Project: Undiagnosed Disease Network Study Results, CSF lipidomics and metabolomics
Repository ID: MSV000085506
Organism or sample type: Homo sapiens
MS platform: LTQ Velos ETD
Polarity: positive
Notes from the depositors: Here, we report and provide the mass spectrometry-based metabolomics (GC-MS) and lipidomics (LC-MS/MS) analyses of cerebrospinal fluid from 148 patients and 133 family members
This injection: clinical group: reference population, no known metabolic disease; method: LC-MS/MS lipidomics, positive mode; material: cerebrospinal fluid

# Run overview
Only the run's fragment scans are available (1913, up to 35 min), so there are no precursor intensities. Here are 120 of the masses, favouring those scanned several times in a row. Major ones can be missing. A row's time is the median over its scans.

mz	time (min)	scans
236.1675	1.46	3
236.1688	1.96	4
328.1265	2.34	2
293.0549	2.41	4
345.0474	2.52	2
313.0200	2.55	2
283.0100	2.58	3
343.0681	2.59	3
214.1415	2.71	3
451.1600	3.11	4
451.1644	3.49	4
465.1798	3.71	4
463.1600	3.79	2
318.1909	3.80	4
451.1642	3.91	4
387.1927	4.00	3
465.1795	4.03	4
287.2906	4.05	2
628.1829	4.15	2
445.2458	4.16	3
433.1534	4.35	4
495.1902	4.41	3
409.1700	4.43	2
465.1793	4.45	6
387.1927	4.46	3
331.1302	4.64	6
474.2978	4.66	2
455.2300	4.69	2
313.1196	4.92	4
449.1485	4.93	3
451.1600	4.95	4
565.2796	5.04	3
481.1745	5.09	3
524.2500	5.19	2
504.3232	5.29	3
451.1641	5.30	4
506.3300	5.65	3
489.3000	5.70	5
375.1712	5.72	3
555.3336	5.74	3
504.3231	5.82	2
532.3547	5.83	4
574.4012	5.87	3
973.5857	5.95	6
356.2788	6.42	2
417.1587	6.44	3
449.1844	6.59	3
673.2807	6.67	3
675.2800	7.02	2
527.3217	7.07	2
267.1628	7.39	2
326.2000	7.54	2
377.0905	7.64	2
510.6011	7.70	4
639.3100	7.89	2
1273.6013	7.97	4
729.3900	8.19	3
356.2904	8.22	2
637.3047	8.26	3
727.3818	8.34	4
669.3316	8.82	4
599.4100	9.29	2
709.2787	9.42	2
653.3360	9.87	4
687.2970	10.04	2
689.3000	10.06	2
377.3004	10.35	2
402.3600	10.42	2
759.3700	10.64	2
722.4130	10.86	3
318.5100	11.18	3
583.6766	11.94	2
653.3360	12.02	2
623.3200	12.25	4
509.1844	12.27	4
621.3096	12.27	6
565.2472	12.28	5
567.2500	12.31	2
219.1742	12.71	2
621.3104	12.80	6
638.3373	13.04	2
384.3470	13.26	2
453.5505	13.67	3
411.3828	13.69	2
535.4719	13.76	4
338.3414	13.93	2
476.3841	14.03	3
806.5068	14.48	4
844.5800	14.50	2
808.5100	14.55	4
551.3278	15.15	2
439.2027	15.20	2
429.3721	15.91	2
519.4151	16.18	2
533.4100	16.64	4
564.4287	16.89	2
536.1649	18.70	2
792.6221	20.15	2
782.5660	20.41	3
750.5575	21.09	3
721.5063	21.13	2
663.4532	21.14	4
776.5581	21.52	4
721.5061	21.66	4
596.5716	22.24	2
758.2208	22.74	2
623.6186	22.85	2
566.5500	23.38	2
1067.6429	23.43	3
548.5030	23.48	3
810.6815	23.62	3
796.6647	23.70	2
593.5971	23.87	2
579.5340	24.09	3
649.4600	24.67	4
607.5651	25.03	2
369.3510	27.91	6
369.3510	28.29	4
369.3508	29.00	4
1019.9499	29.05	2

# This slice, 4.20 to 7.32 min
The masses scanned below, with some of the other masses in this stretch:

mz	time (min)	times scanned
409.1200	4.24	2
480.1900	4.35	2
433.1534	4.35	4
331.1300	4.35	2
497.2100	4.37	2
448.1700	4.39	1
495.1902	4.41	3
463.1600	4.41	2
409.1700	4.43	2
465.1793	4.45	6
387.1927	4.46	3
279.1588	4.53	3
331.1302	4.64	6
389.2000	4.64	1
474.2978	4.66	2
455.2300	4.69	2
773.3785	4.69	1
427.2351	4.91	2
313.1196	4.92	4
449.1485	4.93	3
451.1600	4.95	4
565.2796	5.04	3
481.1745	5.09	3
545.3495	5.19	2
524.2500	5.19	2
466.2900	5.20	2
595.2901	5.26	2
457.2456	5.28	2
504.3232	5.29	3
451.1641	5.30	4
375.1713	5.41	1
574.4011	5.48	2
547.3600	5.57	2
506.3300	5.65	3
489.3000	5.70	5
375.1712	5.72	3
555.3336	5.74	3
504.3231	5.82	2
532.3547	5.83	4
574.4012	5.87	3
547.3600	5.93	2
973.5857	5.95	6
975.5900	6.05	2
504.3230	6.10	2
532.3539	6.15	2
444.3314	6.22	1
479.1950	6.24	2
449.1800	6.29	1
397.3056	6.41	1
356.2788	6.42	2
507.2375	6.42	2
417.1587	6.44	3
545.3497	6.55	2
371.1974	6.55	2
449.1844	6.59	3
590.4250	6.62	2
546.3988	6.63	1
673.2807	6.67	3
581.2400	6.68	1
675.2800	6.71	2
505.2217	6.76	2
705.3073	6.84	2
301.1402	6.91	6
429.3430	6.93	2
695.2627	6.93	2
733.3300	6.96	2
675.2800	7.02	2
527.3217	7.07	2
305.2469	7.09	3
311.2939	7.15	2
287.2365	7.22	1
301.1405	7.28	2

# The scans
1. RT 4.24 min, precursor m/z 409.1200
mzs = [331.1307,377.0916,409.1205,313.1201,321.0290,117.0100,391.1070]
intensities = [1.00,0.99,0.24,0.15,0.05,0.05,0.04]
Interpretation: Likely metal adduct ion. Estimated probability 0.80.

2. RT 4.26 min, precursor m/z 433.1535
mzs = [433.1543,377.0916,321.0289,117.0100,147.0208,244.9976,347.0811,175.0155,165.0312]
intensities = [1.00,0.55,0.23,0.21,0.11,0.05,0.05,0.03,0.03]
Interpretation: Precursor loses C4H8 to 377.0916. Ion formula probably C19H31O7P2+. Estimated probability 0.54.
Ranked candidates for C19H30O7P2 [M+H]+: CC(C)(C)c1ccc(OP2(=O)OCC3(COP(=O)(O)C3)CO2)c(C(C)(C)C)c1 (in silico): 16%; something else: 84%

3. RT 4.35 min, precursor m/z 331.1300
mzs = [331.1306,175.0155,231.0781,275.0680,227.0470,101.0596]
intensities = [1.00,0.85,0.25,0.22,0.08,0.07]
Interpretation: Precursor loses C4H8 to 275.0680. Fragments: 275.0680 C11H16O6P+, 231.0781 C10H16O4P+, 227.0470 C10H12O4P+, 175.0155 C6H8O4P+, 101.0596 C5H9O2+. Ion formula probably C15H24O6P+. Estimated probability 0.50.
Ranked candidates for C15H23O6P [M+H]+: CCCCOP(=O)(OCC1(CO)COC1)Oc1ccccc1 (in silico): 15%; something else: 85%

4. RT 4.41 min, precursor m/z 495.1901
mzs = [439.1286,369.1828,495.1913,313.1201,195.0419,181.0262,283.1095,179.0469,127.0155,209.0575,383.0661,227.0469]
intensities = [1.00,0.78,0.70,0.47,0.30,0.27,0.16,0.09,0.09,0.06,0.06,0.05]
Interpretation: Precursor loses C4H8 to 439.1286. Tentative formulas, best first: C21H37O9P2+, score 0.84. If right, neutral C21H36O9P2, [M+H]+. Under C21H37O9P2+: assigned ions: 439.1286 C17H29O9P2+, 369.1828 C19H30O5P+.

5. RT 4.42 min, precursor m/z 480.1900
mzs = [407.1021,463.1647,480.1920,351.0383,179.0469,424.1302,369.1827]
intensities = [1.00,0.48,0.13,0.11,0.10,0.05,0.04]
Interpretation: Precursor loses NH3 to 463.1647.

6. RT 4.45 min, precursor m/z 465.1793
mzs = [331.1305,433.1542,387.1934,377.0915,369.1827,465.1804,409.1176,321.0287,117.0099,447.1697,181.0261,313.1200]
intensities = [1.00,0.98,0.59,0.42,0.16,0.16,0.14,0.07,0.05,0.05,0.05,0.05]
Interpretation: Precursor loses CH4O to 433.1542, C4H8 to 409.1176. Tentative formulas, best first: C20H35O8P2+, score 0.80. If right, neutral C20H34O8P2, [M+H]+.

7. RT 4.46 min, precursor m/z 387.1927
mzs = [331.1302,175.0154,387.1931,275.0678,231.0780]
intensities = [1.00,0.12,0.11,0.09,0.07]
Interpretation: Precursor loses C4H8 to 331.1302. Ion formula probably C22H23N6O+. This ion alone may not settle the call. Estimated probability 0.51.

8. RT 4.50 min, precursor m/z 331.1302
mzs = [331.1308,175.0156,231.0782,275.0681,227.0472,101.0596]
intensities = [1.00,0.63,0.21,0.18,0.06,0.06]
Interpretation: Precursor loses C4H8 to 275.0681. Assigned product ions: 275.0681 C11H16O6P+, 231.0782 C10H16O4P+, 227.0472 C10H12O4P+, 175.0156 C6H8O4P+, 101.0596 C5H9O2+. Ion formula probably C15H24O6P+. Estimated probability 0.50.
Ranked candidates for C15H23O6P [M+H]+: CCCCOP(=O)(OCC1(CO)COC1)Oc1ccccc1 (in silico): 15%; something else: 85%

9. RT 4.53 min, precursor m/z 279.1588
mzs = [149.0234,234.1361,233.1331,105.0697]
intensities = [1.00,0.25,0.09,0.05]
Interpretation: Assigned product ions: 149.0234 C8H5O3+, 105.0697 C8H9+. [M+H]+ of C16H22O4; a weak lead is Dibutyl phthalate, CCCCOC(=O)c1ccccc1C(=O)OCCCC or something close to it. Estimated probability 0.60. Likely class: Benzene and substituted derivatives.

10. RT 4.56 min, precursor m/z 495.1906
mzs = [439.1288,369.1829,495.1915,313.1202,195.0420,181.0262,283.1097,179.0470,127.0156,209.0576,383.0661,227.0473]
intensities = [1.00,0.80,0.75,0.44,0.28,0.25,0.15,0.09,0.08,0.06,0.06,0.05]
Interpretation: Precursor loses C4H8 to 439.1288. Tentative formulas, best first: C21H37O9P2+, score 0.81. If right, neutral C21H36O9P2, [M+H]+. Under C21H37O9P2+: fragment formulas: 439.1288 C17H29O9P2+, 369.1829 C19H30O5P+.

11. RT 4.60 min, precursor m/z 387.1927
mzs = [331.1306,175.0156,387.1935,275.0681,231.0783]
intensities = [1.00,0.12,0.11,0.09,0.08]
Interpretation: Precursor loses C4H8 to 331.1306. Ion formula probably C22H23N6O+. This ion alone may not settle the call. Estimated probability 0.53.

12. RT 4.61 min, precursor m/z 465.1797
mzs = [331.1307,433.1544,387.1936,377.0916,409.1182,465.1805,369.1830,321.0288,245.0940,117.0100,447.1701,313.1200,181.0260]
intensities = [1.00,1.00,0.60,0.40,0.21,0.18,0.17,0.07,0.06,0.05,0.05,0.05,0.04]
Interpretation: Precursor loses CH4O to 433.1544, C4H8 to 409.1182. Tentative formulas, best first: C20H35O8P2+, score 0.81. If right, neutral C20H34O8P2, [M+H]+. Under C20H35O8P2+: assigned ions: 433.1544 C19H31O7P2+, 409.1182 C16H27O8P2+, 377.0916 C15H23O7P2+.

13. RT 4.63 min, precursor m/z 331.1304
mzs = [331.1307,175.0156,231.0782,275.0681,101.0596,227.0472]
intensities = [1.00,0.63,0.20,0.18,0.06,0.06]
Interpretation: Precursor loses C4H8 to 275.0681. Fragment formulas: 275.0681 C11H16O6P+, 231.0782 C10H16O4P+, 175.0156 C6H8O4P+, 101.0596 C5H9O2+. Ion formula probably C15H24O6P+. Estimated probability 0.50.
Ranked candidates for C15H23O6P [M+H]+: CCCCOP(=O)(OCC1(CO)COC1)Oc1ccccc1 (in silico): 15%; something else: 85%

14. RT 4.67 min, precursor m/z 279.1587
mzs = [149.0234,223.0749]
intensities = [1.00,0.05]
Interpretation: [M+H]+ of C16H22O4; a weak lead is Dibutyl phthalate, CCCCOC(=O)c1ccccc1C(=O)OCCCC or something close to it. Estimated probability 0.51. Likely class: Benzene and substituted derivatives.

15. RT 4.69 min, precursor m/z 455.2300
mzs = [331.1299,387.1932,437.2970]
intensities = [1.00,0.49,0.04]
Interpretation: Assigned ions: 387.1932 C22H23N6O+, 331.1299 C18H15N6O+. Ion formula probably C25H27N8O+. Estimated probability 0.66.

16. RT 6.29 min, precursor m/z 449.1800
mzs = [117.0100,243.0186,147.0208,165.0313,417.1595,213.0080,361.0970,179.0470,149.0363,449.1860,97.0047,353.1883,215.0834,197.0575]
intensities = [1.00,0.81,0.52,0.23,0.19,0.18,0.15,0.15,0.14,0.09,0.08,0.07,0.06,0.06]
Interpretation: Tentative formulas, best first: C20H31N2NaO6P+, score 0.17.

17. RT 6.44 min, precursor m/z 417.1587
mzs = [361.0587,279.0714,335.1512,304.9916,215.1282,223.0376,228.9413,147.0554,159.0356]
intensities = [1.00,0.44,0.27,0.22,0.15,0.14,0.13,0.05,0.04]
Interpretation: Ion formula probably C19H31O6P2+. This scan alone may not settle the call. Much of the strong signal is not assigned to this ion.

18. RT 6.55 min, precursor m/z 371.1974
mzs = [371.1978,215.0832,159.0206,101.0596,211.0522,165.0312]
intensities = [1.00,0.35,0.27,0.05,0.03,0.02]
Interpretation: Likely metal adduct ion. Estimated probability 0.51.

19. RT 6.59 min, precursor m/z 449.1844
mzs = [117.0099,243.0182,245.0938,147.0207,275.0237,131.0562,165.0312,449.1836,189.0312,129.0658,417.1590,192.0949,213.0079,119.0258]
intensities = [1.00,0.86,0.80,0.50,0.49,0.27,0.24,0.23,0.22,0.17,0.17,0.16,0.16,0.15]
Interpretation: Precursor loses CH4O to 417.1590. Fragments with one fitting formula: 129.0658 C5H9N2O2+.

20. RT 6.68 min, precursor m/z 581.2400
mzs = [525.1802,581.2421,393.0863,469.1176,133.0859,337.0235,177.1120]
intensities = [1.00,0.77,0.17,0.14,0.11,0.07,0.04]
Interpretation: Precursor loses C4H8 to 525.1802. Fragments with one fitting formula: 133.0859 C6H13O3+.

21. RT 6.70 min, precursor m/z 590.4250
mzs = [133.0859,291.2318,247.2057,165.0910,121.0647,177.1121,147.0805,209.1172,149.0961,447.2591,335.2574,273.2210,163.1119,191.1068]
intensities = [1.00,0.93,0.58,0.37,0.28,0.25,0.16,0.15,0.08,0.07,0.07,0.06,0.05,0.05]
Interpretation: Fragment formulas: 291.2318 C19H31O2+, 247.2057 C17H27O+, 165.0910 C10H13O2+, 121.0647 C8H9O+. [M+NH4]+ of C31H56O9; a weak lead is CCCCCCCCCc1ccc(OCCOCCOCCOCCOCCOCCOCCOCCO)cc1 or something close to it. Estimated probability 0.52.
Ranked candidates for C31H56O9 [M+NH4]+: CCCCCCCCCc1ccc(OCCOCCOCCOCCOCCOCCOCCOCCO)cc1: 32%; CCCCCCC(C)(C)c1ccc(OCCOCCOCCOCCOCCOCCOCCOCCO)cc1: 6%; CCC(C)CCC(CC)c1ccc(OCCOCCOCCOCCOCCOCCOCCOCCO)cc1: 4%; CCCCC(CCCC)c1ccc(OCCOCCOCCOCCOCCOCCOCCOCCO)cc1: 4%; CCCCCC(C)(CC)c1ccc(OCCOCCOCCOCCOCCOCCOCCOCCO)cc1: 3%; something else: 51%

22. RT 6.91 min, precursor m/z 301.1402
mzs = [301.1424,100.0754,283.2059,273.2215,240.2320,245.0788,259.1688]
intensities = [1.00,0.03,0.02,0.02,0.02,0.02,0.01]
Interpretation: Precursor loses C4H8 to 245.0788. Composition C16H22NaO4+; not identified further. This ion alone may not settle the call.

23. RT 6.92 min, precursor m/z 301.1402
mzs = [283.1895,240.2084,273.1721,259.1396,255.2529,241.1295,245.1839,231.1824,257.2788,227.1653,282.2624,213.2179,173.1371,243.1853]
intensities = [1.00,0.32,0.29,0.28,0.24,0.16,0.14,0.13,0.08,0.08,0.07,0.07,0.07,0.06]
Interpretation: Composition C16H22NaO4+; not identified further. This ion alone may not settle the call.

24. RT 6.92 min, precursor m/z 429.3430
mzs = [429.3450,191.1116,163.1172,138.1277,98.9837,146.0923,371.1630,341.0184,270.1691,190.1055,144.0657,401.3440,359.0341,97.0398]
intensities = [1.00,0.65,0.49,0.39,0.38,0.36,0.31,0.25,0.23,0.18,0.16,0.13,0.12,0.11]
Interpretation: Fragments with one fitting formula: 146.0923 C5H12N3O2+, 144.0657 C6H10NO3+, 138.1277 C9H16N+, 97.0398 C4H5N2O+.

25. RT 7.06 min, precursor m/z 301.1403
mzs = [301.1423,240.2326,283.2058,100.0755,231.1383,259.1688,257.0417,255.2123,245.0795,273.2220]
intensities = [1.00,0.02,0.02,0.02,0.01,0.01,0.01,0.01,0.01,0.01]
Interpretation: Precursor loses C4H8 to 245.0795. Composition C16H22NaO4+; not identified further. This ion alone may not settle the call.

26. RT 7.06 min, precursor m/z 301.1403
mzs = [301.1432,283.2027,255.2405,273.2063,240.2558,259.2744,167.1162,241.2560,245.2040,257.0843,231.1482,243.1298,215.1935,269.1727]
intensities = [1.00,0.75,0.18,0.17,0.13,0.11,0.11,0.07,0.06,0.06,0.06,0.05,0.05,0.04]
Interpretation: Composition C16H22NaO4+; not identified further. This ion alone may not settle the call.

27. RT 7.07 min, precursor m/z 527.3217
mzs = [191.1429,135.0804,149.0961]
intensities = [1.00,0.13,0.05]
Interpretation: Fragments with one fitting formula: 135.0804 C9H11O+. Tentative formulas, best first: C28H47O9+, score 0.43.

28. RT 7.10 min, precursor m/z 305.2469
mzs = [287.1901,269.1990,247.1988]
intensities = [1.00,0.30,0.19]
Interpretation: Composition C20H33O2+; not identified further. This scan alone may not settle the call. Much of the strong signal is not assigned to this ion.

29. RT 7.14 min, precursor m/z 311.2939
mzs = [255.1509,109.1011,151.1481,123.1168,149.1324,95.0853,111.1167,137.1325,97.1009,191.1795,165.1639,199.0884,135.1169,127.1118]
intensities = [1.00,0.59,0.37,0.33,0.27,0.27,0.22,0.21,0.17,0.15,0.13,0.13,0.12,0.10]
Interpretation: Fragments: 151.1481 C11H19+, 149.1324 C11H17+, 123.1168 C9H15+, 109.1011 C8H13+. Ion C20H39O2+, likely [M+H]+ of C20H38O2; structure open. Estimated probability 0.82.

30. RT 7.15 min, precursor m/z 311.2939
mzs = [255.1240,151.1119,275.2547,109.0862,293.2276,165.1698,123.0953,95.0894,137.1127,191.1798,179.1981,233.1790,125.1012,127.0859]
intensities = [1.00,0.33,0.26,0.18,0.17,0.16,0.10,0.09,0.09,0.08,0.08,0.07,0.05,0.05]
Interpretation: Composition C20H39O2+; not identified further. This scan alone may not settle the call. Much of the strong signal is not assigned to this ion.

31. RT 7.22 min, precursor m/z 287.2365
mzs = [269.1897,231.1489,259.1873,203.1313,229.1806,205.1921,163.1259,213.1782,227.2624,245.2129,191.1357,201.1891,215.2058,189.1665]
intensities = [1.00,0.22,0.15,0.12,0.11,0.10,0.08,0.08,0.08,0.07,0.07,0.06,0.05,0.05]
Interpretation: Ion formula probably C20H31O+. This scan alone may not settle the call. Much of the strong signal is not assigned to this ion.

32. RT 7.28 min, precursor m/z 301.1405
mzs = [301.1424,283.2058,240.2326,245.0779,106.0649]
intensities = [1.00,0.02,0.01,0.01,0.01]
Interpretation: Precursor loses C4H8 to 245.0779. Ion formula probably C16H22NaO4+.

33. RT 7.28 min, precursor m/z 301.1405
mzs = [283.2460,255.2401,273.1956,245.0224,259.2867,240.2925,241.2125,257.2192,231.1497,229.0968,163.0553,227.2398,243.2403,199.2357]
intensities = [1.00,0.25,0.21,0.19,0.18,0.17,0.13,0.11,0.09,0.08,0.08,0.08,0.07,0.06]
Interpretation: Composition C16H22NaO4+; not identified further. This ion alone may not settle the call.

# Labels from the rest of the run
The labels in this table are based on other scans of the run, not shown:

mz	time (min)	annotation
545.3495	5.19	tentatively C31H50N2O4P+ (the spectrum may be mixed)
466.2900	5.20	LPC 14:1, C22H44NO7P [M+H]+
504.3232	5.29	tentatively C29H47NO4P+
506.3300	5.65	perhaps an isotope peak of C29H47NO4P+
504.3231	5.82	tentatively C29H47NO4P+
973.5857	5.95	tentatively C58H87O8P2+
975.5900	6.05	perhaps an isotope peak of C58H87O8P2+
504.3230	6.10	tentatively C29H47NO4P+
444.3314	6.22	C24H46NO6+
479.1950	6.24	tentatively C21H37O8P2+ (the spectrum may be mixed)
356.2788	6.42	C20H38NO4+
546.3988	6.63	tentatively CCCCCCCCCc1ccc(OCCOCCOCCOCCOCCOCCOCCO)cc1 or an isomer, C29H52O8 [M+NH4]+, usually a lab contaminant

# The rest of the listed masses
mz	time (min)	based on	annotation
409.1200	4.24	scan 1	probably a metal adduct ion
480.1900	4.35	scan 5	not assigned
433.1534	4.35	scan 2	tentatively C19H31O7P2+
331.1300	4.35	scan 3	tentatively C15H24O6P+
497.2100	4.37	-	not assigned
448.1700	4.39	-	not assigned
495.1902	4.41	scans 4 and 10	not assigned
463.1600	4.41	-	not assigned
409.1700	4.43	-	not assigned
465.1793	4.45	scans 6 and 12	not assigned
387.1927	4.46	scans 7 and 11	tentatively C22H23N6O+
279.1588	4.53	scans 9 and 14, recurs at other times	tentatively Dibutyl phthalate or an isomer, C16H22O4 [M+H]+, usually a lab contaminant (perhaps background, or a peak's tail)
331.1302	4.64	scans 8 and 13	tentatively C15H24O6P+
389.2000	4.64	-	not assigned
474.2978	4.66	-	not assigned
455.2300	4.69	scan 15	tentatively C25H27N8O+
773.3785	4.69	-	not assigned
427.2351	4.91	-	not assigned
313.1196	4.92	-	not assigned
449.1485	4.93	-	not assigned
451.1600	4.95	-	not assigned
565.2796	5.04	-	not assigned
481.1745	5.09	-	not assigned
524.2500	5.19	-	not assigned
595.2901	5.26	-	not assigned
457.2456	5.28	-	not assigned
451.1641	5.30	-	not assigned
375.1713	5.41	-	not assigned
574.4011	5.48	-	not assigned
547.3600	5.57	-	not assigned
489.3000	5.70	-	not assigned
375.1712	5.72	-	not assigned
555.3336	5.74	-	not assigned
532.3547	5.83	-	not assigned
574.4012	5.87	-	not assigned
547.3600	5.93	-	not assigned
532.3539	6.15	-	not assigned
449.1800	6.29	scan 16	not assigned
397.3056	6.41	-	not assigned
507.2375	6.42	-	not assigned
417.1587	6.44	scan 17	tentatively C19H31O6P2+ (the spectrum may be mixed)
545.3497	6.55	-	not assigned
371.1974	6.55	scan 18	probably a metal adduct ion
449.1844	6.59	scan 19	not assigned
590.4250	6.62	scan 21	tentatively CCCCCCCCCc1ccc(OCCOCCOCCOCCOCCOCCOCCOCCO)cc1 or an isomer, C31H56O9 [M+NH4]+, usually a lab contaminant
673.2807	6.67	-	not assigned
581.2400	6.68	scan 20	not assigned
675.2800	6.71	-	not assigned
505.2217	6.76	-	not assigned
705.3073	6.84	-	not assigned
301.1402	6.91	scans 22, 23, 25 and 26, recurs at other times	probably C16H22NaO4+ (perhaps background, or a peak's tail)
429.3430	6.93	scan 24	not assigned
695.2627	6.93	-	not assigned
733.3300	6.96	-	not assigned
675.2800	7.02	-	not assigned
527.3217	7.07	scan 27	not assigned
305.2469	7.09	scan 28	probably C20H33O2+ (the spectrum may be mixed)
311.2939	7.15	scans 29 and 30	probably C20H38O2 [M+H]+
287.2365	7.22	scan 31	tentatively C20H31O+ (the spectrum may be mixed)
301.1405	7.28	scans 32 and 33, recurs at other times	tentatively C16H22NaO4+ (perhaps background, or a peak's tail)